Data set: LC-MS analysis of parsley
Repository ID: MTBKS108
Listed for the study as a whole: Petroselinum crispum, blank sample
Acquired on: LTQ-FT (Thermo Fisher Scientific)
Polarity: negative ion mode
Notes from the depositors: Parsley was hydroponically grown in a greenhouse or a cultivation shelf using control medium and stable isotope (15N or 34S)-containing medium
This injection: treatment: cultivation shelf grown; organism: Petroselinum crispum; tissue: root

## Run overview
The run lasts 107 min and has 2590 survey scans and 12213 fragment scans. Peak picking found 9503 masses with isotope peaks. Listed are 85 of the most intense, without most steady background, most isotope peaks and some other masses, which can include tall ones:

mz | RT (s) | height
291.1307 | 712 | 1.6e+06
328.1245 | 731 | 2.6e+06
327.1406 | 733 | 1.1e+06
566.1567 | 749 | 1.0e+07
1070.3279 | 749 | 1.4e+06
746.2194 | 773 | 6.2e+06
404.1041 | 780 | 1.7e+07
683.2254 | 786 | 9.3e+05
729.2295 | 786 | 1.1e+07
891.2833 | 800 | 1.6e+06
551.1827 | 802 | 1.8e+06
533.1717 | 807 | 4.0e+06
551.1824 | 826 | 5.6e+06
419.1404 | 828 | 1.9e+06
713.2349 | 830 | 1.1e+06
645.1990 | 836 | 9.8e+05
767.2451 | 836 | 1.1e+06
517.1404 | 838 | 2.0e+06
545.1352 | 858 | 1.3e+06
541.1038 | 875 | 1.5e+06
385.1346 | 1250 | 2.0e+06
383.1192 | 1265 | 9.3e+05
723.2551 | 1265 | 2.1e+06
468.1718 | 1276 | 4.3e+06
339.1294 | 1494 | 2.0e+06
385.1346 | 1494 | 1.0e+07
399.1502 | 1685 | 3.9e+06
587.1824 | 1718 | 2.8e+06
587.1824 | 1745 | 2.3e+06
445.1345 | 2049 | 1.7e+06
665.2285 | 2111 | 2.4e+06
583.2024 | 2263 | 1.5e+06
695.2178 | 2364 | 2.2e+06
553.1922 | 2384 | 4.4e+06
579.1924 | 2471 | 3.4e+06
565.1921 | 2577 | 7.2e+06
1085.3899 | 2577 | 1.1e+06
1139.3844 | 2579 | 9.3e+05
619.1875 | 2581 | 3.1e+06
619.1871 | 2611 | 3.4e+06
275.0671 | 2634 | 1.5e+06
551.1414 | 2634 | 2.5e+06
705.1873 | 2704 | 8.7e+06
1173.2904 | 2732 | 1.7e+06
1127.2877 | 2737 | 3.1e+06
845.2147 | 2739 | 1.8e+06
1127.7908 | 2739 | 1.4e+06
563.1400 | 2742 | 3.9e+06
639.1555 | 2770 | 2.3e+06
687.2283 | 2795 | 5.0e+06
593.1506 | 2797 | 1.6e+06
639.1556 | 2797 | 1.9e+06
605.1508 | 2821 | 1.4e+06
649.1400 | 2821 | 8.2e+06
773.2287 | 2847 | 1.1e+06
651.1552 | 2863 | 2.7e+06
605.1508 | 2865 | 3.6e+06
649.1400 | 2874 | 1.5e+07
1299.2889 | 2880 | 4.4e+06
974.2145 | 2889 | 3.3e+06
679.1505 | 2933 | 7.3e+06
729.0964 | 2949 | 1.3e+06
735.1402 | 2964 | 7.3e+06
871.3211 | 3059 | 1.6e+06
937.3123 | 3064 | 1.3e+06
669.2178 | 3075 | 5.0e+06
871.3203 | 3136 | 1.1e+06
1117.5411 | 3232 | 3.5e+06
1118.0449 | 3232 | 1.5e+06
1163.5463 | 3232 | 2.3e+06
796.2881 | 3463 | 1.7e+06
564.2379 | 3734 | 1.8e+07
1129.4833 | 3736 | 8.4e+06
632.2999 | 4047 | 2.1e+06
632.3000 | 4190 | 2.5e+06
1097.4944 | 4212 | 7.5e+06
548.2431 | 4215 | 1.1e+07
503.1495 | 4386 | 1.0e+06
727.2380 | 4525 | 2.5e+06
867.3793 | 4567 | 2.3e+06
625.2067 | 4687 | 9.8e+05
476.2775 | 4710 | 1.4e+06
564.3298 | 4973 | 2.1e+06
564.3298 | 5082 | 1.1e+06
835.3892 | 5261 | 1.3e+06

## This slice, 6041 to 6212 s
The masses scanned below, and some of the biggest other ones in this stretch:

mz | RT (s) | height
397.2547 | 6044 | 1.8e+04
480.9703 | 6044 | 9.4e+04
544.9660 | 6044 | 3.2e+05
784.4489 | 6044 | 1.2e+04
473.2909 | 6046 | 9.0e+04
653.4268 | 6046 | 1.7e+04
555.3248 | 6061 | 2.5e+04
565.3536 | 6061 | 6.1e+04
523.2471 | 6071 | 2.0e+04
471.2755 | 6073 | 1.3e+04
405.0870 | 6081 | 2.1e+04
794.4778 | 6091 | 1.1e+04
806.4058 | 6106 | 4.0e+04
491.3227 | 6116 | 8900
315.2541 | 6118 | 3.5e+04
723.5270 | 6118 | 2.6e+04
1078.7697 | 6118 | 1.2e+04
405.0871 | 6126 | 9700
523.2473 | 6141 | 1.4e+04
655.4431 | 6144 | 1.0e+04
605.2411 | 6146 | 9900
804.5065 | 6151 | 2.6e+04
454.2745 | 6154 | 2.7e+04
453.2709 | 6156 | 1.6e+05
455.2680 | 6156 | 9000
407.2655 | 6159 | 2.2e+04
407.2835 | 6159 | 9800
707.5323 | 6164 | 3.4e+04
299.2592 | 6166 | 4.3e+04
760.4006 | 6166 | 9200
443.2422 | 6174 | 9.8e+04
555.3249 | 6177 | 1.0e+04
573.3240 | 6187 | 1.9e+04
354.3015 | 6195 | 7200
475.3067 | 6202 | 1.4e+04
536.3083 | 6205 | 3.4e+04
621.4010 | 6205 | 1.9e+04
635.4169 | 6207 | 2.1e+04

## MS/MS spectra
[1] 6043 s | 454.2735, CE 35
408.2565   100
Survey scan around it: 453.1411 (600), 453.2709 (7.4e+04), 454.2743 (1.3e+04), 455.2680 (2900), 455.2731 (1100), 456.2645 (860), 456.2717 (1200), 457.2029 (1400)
Candidate ion formulas, none certain: C23H40N3O4S- 0.43. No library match.

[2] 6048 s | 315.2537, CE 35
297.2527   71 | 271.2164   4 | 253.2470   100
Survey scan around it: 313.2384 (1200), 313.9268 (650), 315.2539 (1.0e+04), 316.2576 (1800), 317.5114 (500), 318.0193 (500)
Best ion formula, uncertain: C18H35O4-. Some main peaks are unassigned, so the spectrum may be mixed.

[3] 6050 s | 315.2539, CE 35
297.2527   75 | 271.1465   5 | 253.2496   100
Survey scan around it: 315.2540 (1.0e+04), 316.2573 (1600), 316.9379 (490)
Best ion formula, uncertain: C18H35O4-. Some main peaks are unassigned, so the spectrum may be mixed.

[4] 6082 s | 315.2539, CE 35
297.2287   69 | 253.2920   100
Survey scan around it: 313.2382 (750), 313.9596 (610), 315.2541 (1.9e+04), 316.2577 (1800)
Best ion formula, uncertain: C18H35O4-. Some main peaks are unassigned, so the spectrum may be mixed.

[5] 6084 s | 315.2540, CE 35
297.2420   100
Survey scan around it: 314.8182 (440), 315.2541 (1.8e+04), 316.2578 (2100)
Composition C18H35O4-; not identified further. A better scan would help confirm this.

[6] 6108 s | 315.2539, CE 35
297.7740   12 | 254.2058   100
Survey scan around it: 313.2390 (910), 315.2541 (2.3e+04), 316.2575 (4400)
Best ion formula, uncertain: C18H35O4-. Some main peaks are unassigned, so the spectrum may be mixed.

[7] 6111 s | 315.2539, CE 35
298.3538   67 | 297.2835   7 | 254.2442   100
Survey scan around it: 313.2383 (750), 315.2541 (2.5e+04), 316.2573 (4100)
Best ion formula, uncertain: C18H35O4-.

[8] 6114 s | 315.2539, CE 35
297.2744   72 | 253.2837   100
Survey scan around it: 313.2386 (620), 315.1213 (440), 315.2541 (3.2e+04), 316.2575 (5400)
Best ion formula, uncertain: C18H35O4-. Some main peaks are unassigned, so the spectrum may be mixed.

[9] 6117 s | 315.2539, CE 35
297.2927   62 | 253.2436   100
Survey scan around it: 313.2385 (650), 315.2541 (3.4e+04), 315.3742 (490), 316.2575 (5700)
Best ion formula, uncertain: C18H35O4-. Some main peaks are unassigned, so the spectrum may be mixed.

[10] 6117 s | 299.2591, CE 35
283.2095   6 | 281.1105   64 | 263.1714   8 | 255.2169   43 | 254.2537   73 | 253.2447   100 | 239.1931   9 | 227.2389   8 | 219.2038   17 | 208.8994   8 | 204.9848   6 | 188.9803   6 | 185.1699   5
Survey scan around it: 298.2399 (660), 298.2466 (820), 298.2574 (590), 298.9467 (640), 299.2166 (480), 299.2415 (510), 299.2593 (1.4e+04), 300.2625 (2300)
Best ion formula, uncertain: C18H35O3-. Some main peaks are unassigned, so the spectrum may be mixed.

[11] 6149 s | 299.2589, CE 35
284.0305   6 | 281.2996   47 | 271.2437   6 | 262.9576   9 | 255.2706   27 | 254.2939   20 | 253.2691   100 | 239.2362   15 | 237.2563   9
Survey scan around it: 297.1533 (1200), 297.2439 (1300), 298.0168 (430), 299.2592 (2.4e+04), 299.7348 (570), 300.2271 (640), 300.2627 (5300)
Best ion formula, uncertain: C18H35O3-. Some main peaks are unassigned, so the spectrum may be mixed.

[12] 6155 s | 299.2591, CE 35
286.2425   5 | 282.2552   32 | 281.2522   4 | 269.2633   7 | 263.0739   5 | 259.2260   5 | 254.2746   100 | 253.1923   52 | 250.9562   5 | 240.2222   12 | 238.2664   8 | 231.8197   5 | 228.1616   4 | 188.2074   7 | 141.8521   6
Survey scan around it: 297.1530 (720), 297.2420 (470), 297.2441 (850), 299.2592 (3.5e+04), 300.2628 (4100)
Best ion formula, uncertain: C18H35O3-. Some main peaks are unassigned, so the spectrum may be mixed.

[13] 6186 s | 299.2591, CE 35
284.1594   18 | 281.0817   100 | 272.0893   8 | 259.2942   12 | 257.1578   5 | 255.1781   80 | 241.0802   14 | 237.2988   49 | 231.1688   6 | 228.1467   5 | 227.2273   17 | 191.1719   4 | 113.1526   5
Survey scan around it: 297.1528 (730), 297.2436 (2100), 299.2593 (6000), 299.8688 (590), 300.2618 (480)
Best ion formula, uncertain: C18H35O3-. Some main peaks are unassigned, so the spectrum may be mixed.

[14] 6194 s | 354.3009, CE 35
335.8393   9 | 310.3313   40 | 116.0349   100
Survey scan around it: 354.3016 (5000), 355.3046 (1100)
Best ion formula, uncertain: C21H40NO3-.
Assigned peaks: 116.0349 = C4H6NO3-

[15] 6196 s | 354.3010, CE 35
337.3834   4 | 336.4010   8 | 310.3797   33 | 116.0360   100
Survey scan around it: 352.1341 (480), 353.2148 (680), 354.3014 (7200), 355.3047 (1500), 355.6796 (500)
Best ion formula, uncertain: C21H40NO3-.
Assigned peaks: 116.0360 = C4H6NO3-

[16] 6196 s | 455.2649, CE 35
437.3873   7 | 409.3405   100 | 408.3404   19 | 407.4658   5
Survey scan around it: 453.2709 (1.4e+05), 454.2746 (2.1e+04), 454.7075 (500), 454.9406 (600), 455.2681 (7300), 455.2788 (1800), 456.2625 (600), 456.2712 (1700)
Best ion formula, uncertain: C24H39O8-. Some main peaks are unassigned, so the spectrum may be mixed.

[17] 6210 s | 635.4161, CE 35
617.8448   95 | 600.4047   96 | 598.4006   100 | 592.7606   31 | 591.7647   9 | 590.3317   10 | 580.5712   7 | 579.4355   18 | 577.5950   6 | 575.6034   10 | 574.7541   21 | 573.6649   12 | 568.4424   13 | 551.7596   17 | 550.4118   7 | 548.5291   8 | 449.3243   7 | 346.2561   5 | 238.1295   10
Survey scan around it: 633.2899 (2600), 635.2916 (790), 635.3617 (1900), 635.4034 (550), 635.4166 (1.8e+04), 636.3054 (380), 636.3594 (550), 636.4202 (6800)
Best ion formula, uncertain: C36H59O9-. Some main peaks are unassigned, so the spectrum may be mixed.

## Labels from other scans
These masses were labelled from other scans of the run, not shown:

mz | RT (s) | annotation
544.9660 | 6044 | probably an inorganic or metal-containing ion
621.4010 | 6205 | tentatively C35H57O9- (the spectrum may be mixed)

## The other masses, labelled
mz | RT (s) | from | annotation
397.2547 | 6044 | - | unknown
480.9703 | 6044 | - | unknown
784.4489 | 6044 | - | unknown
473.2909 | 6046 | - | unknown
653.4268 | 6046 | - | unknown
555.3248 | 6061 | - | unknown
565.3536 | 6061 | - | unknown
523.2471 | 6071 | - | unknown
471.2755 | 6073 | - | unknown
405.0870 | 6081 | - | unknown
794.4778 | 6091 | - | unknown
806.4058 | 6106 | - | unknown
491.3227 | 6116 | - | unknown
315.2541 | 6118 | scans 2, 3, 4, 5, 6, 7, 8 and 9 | tentatively C18H35O4- (the spectrum may be mixed)
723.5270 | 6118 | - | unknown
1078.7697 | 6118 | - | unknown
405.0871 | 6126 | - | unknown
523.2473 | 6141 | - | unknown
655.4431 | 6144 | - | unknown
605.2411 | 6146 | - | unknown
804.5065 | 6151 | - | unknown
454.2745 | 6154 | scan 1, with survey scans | probably an isotope peak of 453.2709
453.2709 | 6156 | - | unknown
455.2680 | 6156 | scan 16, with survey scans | probably an isotope peak of 453.2709, and not the ion that its scan alone suggests
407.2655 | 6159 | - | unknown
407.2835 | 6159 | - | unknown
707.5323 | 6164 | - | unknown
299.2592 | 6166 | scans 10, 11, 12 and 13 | tentatively C18H35O3- (the spectrum may be mixed)
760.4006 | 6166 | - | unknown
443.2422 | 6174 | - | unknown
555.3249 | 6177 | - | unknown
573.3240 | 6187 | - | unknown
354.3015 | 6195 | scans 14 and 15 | tentatively C21H40NO3-
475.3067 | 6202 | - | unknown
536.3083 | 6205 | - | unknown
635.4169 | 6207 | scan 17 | tentatively C36H59O9- (the spectrum may be mixed)